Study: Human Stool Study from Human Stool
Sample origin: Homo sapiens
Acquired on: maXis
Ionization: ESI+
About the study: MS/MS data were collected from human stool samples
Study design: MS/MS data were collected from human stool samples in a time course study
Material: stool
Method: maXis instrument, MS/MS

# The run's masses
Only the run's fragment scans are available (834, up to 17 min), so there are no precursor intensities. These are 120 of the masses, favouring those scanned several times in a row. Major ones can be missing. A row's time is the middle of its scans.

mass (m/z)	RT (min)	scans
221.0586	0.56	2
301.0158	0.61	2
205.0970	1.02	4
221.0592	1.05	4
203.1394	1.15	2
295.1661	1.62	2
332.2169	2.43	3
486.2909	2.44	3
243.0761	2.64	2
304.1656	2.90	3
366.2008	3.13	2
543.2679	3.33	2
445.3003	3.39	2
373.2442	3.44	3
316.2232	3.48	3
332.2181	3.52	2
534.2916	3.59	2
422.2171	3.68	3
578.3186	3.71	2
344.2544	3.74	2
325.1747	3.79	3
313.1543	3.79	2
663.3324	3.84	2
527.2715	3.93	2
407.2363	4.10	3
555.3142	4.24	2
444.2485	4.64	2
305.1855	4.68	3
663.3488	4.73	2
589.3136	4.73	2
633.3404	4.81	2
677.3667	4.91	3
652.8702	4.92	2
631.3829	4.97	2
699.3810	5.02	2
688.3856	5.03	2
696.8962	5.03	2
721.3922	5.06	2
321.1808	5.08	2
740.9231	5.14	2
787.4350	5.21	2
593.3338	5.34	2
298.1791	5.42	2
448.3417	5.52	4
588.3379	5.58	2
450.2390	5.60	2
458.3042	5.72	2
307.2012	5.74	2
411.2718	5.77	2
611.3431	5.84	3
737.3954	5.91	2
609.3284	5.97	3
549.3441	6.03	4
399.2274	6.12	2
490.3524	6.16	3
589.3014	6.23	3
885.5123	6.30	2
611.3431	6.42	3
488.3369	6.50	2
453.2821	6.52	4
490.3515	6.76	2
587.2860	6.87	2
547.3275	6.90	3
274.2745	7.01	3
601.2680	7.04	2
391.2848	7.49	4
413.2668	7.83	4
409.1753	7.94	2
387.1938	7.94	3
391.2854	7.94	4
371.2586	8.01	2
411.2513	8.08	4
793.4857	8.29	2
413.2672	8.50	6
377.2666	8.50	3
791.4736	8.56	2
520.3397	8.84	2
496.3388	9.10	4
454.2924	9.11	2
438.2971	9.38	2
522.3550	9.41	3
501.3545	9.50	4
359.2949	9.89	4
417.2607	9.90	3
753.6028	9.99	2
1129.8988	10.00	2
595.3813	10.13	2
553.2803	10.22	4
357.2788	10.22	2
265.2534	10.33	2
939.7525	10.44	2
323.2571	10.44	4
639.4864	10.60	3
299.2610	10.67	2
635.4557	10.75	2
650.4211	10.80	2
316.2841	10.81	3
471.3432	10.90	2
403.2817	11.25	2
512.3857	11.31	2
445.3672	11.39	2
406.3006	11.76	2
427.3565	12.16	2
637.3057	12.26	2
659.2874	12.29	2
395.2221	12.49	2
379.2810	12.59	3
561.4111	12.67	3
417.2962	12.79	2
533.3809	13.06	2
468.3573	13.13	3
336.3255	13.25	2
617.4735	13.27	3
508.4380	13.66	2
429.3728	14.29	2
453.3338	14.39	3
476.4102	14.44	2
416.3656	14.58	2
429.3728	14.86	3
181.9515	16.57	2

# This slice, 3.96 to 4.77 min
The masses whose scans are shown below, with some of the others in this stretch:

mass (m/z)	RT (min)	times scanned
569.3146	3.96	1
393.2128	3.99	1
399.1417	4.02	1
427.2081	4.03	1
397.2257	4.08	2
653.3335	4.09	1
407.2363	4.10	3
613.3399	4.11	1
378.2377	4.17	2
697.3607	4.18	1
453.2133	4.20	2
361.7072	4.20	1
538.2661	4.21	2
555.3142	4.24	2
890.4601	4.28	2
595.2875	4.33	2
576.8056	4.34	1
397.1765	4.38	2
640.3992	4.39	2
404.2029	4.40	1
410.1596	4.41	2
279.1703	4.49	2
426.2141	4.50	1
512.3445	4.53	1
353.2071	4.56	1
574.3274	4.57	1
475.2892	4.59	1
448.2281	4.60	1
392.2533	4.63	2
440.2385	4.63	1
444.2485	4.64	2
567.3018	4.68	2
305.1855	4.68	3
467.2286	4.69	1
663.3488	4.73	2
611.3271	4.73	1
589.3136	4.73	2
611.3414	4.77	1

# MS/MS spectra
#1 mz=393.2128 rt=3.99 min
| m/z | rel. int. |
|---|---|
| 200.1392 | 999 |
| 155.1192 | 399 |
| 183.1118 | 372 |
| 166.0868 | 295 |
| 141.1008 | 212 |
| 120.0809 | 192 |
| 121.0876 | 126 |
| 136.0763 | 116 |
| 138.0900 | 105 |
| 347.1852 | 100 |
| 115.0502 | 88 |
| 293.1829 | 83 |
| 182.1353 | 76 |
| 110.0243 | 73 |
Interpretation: [M+H]+ of C19H28N4O5; a weak lead is Asn-Ile-Phe, CCC(C)C(NC(=O)C(N)CC(N)=O)C(=O)NC(Cc1ccccc1)C(=O)O or something close to it. Likely class: Polypeptides.
Annotated peaks:
- 110.0243: C5H4NO2+
- 115.0502: C4H7N2O2+
- 120.0809: C8H10N+
- 136.0763: C8H10NO+
- 138.0900: C6H10N4+•
- 155.1192: C8H15N2O+
- 166.0868: C9H12NO2+
- 200.1392: C9H18N3O2+
- 293.1829: C11H25N4O5+
- 347.1852: C18H25N3O4+•
Ranked candidates for C19H28N4O5 [M+H]+:
- Asn-Ile-Phe, CCC(C)C(NC(=O)C(N)CC(N)=O)C(=O)NC(Cc1ccccc1)C(=O)O 0.08
- Asn-Leu-Phe, CC(C)CC(NC(=O)C(N)CC(N)=O)C(=O)NC(Cc1ccccc1)C(=O)O 0.05
- none of these 0.87

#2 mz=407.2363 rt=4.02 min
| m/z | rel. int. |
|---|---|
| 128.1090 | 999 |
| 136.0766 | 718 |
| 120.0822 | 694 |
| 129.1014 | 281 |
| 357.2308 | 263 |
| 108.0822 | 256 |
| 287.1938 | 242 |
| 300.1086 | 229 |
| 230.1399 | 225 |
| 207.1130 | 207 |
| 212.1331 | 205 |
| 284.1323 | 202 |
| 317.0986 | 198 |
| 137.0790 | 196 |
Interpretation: By mass alone: 136.0766 C8H10NO+, 120.0822 C8H10N+, 108.0822 C7H10N+. No formula scored well. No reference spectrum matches.

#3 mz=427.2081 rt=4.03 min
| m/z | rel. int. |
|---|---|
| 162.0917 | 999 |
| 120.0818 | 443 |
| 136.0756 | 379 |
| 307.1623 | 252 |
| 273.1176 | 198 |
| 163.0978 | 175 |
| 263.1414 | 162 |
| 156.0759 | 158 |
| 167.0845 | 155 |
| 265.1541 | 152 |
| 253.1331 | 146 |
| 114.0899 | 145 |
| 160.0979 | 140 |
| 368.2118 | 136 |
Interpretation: Precursor loses C6H10O5 to 265.1541. By mass alone: 160.0979 C7H14NO3+, 120.0818 C8H10N+. No formula scored well. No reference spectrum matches.

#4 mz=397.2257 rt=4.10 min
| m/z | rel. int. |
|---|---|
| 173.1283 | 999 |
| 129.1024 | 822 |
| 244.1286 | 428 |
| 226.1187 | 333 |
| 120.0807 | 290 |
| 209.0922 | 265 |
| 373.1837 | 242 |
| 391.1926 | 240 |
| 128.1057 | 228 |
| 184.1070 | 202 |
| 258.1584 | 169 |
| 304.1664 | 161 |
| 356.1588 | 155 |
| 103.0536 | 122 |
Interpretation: By mass alone: 120.0807 C8H10N+. No formula scored well. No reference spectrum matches.

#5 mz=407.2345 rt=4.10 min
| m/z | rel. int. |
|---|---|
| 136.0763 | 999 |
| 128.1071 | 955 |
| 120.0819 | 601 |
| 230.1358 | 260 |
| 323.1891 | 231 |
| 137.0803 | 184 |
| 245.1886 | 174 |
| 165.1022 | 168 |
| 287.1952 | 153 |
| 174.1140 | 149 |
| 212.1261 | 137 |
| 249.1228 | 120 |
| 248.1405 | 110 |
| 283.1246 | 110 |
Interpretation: By mass alone: 120.0819 C8H10N+. No formula scored well. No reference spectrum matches.

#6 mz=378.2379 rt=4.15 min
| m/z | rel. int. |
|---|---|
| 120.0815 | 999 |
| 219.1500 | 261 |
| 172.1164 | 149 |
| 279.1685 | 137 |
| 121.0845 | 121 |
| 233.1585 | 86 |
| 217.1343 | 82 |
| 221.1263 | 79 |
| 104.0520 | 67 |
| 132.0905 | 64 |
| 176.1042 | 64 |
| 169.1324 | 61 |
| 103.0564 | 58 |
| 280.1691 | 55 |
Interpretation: Ion C20H32N3O4+, likely [M+H]+ of C20H31N3O4; structure open. This scan alone may not settle the call.
Annotated peaks:
- 120.0815: C8H10N+
- 176.1042: C6H14N3O3+
- 217.1343: C13H17N2O+
- 219.1500: C13H19N2O+
Ranked candidates for C20H31N3O4 [M+H]+:
- Phe-Val-Ile, CCC(C)C(NC(=O)C(NC(=O)C(N)Cc1ccccc1)C(C)C)C(=O)O 0.19
- Phe-Val-Leu, CC(C)CC(NC(=O)C(NC(=O)C(N)Cc1ccccc1)C(C)C)C(=O)O 0.08
- Val-Phe-Ile, CCC(C)C(NC(=O)C(Cc1ccccc1)NC(=O)C(N)C(C)C)C(=O)O 0.07
- Leu-Phe-Val, CC(C)CC(N)C(=O)NC(Cc1ccccc1)C(=O)NC(C(=O)O)C(C)C 0.06
- Val-Phe-Leu, CC(C)CC(NC(=O)C(Cc1ccccc1)NC(=O)C(N)C(C)C)C(=O)O 0.04
- none of these 0.56

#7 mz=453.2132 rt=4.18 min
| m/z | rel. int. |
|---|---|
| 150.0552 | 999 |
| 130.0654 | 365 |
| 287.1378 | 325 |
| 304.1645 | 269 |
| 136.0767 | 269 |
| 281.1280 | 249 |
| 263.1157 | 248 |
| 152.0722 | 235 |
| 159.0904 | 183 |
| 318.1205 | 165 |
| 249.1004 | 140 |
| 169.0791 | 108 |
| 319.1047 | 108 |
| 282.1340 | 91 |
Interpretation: Ion C24H29N4O5+, likely [M+H]+ of C24H28N4O5; structure open.
Annotated peaks:
- 130.0654: C9H8N+
- 136.0767: C8H10NO+
- 150.0552: C8H8NO2+
- 281.1280: C17H17N2O2+
- 287.1378: C16H19N2O3+
- 304.1645: C16H22N3O3+
- 318.1205: C16H18N2O5+•
- 319.1047: C14H15N4O5+

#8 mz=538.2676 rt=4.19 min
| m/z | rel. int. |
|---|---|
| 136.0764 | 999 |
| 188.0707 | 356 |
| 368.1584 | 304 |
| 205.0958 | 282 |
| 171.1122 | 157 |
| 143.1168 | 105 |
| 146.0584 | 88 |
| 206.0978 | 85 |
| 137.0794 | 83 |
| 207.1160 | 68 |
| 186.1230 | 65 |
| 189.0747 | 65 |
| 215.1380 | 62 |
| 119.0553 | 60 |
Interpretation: By mass alone: 136.0764 C8H10NO+. No formula scored well. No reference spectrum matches.

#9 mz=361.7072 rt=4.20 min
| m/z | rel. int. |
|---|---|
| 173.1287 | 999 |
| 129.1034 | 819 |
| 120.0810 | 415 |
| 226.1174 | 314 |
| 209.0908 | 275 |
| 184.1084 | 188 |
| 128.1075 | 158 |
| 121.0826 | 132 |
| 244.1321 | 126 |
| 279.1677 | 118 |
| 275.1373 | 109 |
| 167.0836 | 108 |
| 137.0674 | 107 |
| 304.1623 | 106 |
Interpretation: By mass alone: 129.1034 C6H13N2O+, 120.0810 C8H10N+. No formula scored well. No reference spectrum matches.

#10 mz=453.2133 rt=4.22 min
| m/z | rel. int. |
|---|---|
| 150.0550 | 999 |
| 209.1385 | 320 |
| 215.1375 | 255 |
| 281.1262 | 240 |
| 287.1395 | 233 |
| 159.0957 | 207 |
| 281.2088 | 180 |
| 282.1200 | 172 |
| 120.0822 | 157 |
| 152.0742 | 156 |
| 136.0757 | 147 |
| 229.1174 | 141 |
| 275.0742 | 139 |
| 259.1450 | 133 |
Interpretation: Ion C24H29N4O5+, likely [M+H]+ of C24H28N4O5; structure open. This scan alone may not settle the call.
Annotated peaks:
- 120.0822: C8H10N+
- 136.0757: C8H10NO+
- 150.0550: C8H8NO2+
- 209.1385: C9H21O5+
- 229.1174: C10H17N2O4+
- 259.1450: C15H19N2O2+
- 281.1262: C12H17N4O4+
- 282.1200: C13H18N2O5+•
- 287.1395: C16H19N2O3+

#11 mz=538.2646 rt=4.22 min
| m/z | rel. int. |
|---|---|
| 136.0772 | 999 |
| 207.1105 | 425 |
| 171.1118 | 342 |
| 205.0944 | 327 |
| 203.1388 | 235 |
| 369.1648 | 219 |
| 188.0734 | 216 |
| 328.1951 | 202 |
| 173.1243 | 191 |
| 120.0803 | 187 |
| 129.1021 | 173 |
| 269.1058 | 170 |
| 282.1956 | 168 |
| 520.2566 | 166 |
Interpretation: Ion formula probably C28H36N5O6+.
Annotated peaks:
- 120.0803: C8H10N+
- 129.1021: C6H13N2O+
- 203.1388: C9H19N2O3+
- 205.0944: C6H13N4O4+
- 282.1956: C18H24N3+
- 328.1951: C23H24N2+•
- 369.1648: C15H23N5O6+•
- 520.2566: C28H34N5O5+ loss of H2O

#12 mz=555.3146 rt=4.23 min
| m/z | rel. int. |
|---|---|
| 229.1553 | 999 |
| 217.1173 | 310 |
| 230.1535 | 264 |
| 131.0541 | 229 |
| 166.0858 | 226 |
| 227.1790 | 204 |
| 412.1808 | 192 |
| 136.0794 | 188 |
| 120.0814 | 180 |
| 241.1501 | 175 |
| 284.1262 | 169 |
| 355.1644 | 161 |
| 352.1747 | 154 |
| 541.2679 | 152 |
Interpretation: Ion formula probably C25H43N6O8+. The call may need more than this one scan.
Annotated peaks:
- 120.0814: C8H10N+
- 166.0858: C9H12NO2+
- 227.1790: C17H23+
- 229.1553: C11H21N2O3+
- 230.1535: C15H20NO+
- 241.1501: C7H21N4O5+
- 412.1808: C17H26N5O7+

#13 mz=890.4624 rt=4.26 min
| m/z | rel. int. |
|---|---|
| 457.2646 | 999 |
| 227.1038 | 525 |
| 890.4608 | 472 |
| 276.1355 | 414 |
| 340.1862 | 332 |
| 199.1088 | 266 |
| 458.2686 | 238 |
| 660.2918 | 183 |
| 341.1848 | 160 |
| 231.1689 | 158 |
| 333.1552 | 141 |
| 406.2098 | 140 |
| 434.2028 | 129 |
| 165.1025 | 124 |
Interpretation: Ion C41H64N9O13+, likely [M+H]+ of C41H63N9O13; structure open.
Annotated peaks:
- 165.1025: C9H13N2O+
- 199.1088: C9H15N2O3+
- 276.1355: C14H18N3O3+
- 890.4608: C41H64N9O13+ (precursor)

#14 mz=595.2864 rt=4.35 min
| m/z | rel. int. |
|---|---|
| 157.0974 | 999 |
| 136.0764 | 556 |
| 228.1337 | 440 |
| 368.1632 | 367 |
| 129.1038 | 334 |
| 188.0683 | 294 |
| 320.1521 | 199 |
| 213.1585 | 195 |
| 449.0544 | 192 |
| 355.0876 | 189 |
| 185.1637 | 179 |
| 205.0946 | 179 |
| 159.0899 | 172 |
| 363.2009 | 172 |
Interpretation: Ion C30H39N6O7+, likely [M+H]+ of C30H38N6O7; structure open. Likely class: Polypeptides. This scan alone may not settle the call.
Annotated peaks:
- 136.0764: C8H10NO+
- 157.0974: C7H13N2O2+
- 205.0946: C6H13N4O4+
- 228.1337: C10H18N3O3+

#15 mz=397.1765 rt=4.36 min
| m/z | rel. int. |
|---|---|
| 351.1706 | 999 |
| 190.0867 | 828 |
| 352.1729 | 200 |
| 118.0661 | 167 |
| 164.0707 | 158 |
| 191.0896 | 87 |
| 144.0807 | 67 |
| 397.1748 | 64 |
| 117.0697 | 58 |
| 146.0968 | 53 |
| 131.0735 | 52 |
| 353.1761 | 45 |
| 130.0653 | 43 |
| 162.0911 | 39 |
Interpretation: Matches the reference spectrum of Benazeprilat. Formula C22H24N2O5, ion [M+H]+, structure O=C(O)CN1C(=O)C(NC(CCc2ccccc2)C(=O)O)CCc2ccccc21. Belongs to Organic acids and derivatives / Carboxylic acids and derivatives.
Annotated peaks:
- 117.0697: C9H9+
- 118.0661: C8H8N+
- 130.0653: C9H8N+
- 144.0807: C10H10N+
- 146.0968: C10H12N+
- 162.0911: C10H12NO+
- 164.0707: C9H10NO2+
- 190.0867: C11H12NO2+
- 351.1706: C21H23N2O3+ loss of CH2O2
- 397.1748: C22H25N2O5+ (precursor)

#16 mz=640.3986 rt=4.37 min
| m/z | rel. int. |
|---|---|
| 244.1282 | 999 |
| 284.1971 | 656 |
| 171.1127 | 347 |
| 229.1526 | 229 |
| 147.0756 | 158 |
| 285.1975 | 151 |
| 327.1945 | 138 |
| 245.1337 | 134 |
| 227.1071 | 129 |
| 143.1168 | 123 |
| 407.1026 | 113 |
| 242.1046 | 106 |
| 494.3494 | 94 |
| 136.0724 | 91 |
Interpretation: Ion C30H54N7O8+, likely [M+H]+ of C30H53N7O8; structure open. This scan alone may not settle the call.
Annotated peaks:
- 136.0724: C3H10N3O3+
- 171.1127: C8H15N2O2+
- 227.1071: C15H15O2+
- 284.1971: C14H26N3O3+

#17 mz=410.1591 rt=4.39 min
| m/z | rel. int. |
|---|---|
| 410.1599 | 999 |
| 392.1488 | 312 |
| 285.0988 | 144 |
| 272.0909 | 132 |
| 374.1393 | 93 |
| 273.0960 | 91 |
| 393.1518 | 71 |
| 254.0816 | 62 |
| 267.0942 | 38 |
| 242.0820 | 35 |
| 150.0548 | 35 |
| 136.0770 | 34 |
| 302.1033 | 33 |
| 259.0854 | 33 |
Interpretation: Ion C23H24NO6+, likely [M+H]+ of C23H23NO6; structure open.
Annotated peaks:
- 136.0770: C8H10NO+
- 150.0548: C8H8NO2+
- 242.0820: C14H12NO3+
- 254.0816: C15H12NO3+
- 259.0854: C14H13NO4+•
- 272.0909: C15H14NO4+
- 285.0988: C16H15NO4+•
- 302.1033: C16H16NO5+
- 374.1393: C23H20NO4+ loss of 2 H2O
- 392.1488: C23H22NO5+ loss of H2O
- 410.1599: C23H24NO6+ (precursor)

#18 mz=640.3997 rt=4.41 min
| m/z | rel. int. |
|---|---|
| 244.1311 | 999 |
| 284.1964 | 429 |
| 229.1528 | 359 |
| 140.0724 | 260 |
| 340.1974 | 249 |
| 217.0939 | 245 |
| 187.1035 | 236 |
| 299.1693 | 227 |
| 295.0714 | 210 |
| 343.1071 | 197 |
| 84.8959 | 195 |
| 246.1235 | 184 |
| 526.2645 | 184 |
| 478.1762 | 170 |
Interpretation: Ion formula probably C30H54N7O8+. This scan alone may not settle the call.
Annotated peaks:
- 217.0939: C7H13N4O4+
- 246.1235: C13H16N3O2+
- 284.1964: C14H26N3O3+
- 526.2645: C22H36N7O8+

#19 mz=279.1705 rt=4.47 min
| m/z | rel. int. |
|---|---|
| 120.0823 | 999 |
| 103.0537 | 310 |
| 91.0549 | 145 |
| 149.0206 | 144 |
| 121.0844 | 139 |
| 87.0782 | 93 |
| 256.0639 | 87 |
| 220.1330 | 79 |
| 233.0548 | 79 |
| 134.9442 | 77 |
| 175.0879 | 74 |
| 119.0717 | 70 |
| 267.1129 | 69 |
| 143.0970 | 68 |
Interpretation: Ion C15H23N2O3+, likely [M+H]+ of C15H22N2O3; structure open. Much of the strong signal is not assigned to this ion.

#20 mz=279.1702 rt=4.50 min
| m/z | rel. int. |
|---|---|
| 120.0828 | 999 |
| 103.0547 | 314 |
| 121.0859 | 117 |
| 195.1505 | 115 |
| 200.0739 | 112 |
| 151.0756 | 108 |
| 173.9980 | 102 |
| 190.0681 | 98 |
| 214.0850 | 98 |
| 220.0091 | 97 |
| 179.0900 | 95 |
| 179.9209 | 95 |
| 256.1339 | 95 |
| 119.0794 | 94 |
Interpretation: Ion C15H23N2O3+, likely [M+H]+ of C15H22N2O3; structure open. Much of the strong signal is not assigned to this ion.

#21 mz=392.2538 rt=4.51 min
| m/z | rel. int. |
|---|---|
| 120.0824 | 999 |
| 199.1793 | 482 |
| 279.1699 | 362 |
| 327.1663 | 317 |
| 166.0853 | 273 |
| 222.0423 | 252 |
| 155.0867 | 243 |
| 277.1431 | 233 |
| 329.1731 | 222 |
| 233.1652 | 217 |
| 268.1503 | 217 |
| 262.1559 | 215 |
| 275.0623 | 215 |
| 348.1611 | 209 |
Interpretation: Ion formula probably C21H34N3O4+. Much of the strong signal is not assigned to this ion.

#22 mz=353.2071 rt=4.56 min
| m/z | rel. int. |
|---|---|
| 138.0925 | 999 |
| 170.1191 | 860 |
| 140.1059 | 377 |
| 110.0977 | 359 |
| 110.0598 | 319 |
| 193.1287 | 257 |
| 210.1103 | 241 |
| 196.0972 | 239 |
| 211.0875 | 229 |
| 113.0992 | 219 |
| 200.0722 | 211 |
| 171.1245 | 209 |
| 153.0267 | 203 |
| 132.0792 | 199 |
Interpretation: Ion formula probably C18H29N2O5+.

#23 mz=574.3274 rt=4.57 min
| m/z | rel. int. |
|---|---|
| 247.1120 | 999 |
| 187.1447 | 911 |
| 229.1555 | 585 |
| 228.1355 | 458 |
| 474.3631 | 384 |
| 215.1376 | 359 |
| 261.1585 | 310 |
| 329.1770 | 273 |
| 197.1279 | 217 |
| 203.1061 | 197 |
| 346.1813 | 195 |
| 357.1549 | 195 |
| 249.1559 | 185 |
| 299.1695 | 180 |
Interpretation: No formula scored well. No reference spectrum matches.

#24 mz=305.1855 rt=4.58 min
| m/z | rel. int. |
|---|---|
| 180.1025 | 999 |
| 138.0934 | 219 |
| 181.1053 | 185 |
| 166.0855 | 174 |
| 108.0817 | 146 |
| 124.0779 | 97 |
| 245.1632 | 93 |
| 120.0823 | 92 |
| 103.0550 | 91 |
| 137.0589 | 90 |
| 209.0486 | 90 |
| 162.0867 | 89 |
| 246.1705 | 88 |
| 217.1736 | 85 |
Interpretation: Ion C17H25N2O3+, likely [M+H]+ of C17H24N2O3; structure open. This scan alone may not settle the call.
Annotated peaks:
- 103.0550: C8H7+
- 108.0817: C7H10N+
- 137.0589: C8H9O2+
- 166.0855: C9H12NO2+
- 180.1025: C10H14NO2+

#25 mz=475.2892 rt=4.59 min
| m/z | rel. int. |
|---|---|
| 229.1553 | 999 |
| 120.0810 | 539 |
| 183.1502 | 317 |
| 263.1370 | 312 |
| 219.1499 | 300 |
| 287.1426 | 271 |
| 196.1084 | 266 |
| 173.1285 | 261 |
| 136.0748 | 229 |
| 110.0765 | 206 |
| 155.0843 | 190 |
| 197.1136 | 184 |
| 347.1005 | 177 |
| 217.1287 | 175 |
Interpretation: Ion C25H39N4O5+, likely [M+H]+ of C25H38N4O5; structure open. This scan alone may not settle the call.
Annotated peaks:
- 120.0810: C8H10N+
- 136.0748: C6H8N4+•
- 173.1285: C8H17N2O2+
- 183.1502: C10H19N2O+
- 196.1084: C9H14N3O2+
- 197.1136: C6H17N2O5+
- 217.1287: C8H17N4O3+
- 219.1499: C13H19N2O+
- 229.1553: C11H21N2O3+
- 263.1370: C9H19N4O5+
Ranked candidates for C25H38N4O5 [M+H]+:
- CCC(C)C(NC(=O)C1CCCN1C(=O)C(Cc1ccccc1)NC(=O)C(N)C(C)C)C(=O)O (in silico) 0.10
- CC(C)CC(NC(=O)C1CCCN1C(=O)C(Cc1ccccc1)NC(=O)C(N)C(C)C)C(=O)O (in silico) 0.04
- none of these 0.86

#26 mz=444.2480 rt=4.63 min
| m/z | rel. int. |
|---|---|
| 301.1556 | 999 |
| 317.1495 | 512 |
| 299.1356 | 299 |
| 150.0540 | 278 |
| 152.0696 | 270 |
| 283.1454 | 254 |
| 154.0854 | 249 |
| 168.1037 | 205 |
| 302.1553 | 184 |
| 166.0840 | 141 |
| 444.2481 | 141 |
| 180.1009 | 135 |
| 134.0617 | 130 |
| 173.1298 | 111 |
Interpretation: Ion formula probably C24H34N3O5+.
Annotated peaks:
- 154.0854: C8H12NO2+
- 173.1298: C8H17N2O2+
- 283.1454: C17H19N2O2+
- 301.1556: C17H21N2O3+
- 302.1553: C21H20NO+
- 317.1495: C17H21N2O4+
- 444.2481: C24H34N3O5+ (precursor)

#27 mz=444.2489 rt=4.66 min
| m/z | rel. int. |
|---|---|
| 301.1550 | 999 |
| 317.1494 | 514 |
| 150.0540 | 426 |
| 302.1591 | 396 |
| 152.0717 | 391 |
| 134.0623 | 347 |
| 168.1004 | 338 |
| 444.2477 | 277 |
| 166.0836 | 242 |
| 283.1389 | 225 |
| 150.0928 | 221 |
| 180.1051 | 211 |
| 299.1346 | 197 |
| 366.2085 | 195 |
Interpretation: Ion formula probably C24H34N3O5+.
Annotated peaks:
- 150.0928: C9H12NO+
- 152.0717: C8H10NO2+
- 301.1550: C17H21N2O3+
- 317.1494: C17H21N2O4+
- 366.2085: C23H28NO3+ loss of CH6N2O2
- 444.2477: C24H34N3O5+ (precursor)

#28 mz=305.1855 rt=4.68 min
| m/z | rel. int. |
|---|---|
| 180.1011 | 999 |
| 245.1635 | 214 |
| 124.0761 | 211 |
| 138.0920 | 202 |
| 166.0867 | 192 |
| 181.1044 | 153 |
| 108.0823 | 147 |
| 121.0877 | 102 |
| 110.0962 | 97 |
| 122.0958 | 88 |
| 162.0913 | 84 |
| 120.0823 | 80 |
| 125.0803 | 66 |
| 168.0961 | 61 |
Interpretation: Composition C17H25N2O3+; not identified further.
Annotated peaks:
- 110.0962: C7H12N+
- 121.0877: C8H11N+•
- 122.0958: C8H12N+
- 124.0761: C7H10NO+
- 138.0920: C8H12NO+
- 162.0913: C10H12NO+
- 166.0867: C9H12NO2+
- 180.1011: C10H14NO2+
- 245.1635: C15H21N2O+ loss of C2H4O2

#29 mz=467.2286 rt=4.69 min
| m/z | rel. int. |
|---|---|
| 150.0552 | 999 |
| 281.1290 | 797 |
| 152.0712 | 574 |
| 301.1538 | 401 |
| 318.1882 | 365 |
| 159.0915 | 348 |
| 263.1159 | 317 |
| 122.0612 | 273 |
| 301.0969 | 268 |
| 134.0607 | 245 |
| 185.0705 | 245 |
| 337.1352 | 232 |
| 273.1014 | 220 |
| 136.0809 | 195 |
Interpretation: Ion formula probably C25H31N4O5+.
Annotated peaks:
- 122.0612: C7H8NO+
- 134.0607: C8H8NO+
- 150.0552: C8H8NO2+
- 152.0712: C8H10NO2+
- 159.0915: C10H11N2+
- 185.0705: C11H9N2O+
- 273.1014: C18H13N2O+
- 281.1290: C17H17N2O2+
- 301.0969: C16H15NO5+•
- 301.1538: C17H21N2O3+
- 318.1882: C22H24NO+
- 337.1352: C23H17N2O+

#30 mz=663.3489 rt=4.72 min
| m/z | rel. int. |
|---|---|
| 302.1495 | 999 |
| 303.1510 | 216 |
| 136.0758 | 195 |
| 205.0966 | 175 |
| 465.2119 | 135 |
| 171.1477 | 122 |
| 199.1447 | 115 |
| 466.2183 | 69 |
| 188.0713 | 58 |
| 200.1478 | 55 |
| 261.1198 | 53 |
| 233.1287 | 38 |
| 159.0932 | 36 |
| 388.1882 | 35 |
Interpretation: Likely Tynorphin, CC(C)C(N)C(=O)NC(C(=O)NC(Cc1ccc(O)cc1)C(=O)N1CCCC1C(=O)NC(Cc1c[nH]c2ccccc12)C(=O)O)C(C)C or a close isomer (C35H46N6O7, [M+H]+). Likely class: Polypeptides.
Annotated peaks:
- 136.0758: C8H10NO+
- 188.0713: C11H10NO2+
- 199.1447: C10H19N2O2+
- 205.0966: C11H13N2O2+
- 261.1198: C9H17N4O5+
- 302.1495: C16H20N3O3+

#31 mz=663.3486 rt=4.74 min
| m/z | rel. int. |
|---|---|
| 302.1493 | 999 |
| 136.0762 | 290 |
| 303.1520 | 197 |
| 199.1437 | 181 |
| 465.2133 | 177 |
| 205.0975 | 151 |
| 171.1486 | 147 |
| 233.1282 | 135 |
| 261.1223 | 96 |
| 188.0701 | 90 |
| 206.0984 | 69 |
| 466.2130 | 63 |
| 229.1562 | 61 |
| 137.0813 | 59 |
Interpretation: Likely Tynorphin, CC(C)C(N)C(=O)NC(C(=O)NC(Cc1ccc(O)cc1)C(=O)N1CCCC1C(=O)NC(Cc1c[nH]c2ccccc12)C(=O)O)C(C)C or a close isomer (C35H46N6O7, [M+H]+). Likely class: Polypeptides.
Annotated peaks:
- 136.0762: C8H10NO+
- 171.1486: C9H19N2O+
- 188.0701: C11H10NO2+
- 199.1437: C10H19N2O2+
- 205.0975: C11H13N2O2+
- 229.1562: C11H21N2O3+
- 233.1282: C13H17N2O2+

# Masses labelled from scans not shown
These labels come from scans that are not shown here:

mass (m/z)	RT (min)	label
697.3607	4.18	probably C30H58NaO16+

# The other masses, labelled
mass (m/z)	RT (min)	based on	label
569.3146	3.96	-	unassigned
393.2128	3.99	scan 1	tentatively Asn-Ile-Phe or an isomer, C19H28N4O5 [M+H]+
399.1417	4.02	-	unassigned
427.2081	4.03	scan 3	unassigned
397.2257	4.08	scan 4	unassigned
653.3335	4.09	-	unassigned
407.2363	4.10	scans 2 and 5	unassigned
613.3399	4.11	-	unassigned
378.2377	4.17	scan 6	probably C20H31N3O4 [M+H]+
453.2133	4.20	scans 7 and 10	probably C24H28N4O5 [M+H]+
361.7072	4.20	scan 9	unassigned
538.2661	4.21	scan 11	tentatively C28H36N5O6+
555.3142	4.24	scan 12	tentatively C25H43N6O8+
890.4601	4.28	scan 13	probably C41H63N9O13 [M+H]+
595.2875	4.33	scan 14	probably C30H38N6O7 [M+H]+
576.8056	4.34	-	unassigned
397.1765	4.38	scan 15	putatively Benazeprilat, C22H24N2O5 [M+H]+
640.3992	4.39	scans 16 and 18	probably C30H53N7O8 [M+H]+
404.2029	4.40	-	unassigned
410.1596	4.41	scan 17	probably C23H23NO6 [M+H]+
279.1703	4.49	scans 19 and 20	probably C15H22N2O3 [M+H]+ (the spectrum may be mixed)
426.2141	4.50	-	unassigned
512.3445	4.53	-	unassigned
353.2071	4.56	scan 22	tentatively C18H29N2O5+
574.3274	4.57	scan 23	unassigned
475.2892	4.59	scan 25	probably C25H38N4O5 [M+H]+
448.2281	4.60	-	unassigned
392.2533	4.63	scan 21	tentatively C21H34N3O4+ (the spectrum may be mixed)
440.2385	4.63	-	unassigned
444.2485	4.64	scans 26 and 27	tentatively C24H34N3O5+
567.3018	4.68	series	likely a PEG-type polymer or detergent, in a series 44.026 Da apart in neutral mass
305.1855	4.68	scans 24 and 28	probably C17H24N2O3 [M+H]+
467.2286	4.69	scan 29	tentatively C25H31N4O5+
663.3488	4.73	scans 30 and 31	likely Tynorphin or an isomer, C35H46N6O7 [M+H]+
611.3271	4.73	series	likely a PEG-type polymer or detergent, in a series 44.026 Da apart in neutral mass
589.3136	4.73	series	likely a PEG-type polymer or detergent, in a series 44.026 Da apart in neutral mass
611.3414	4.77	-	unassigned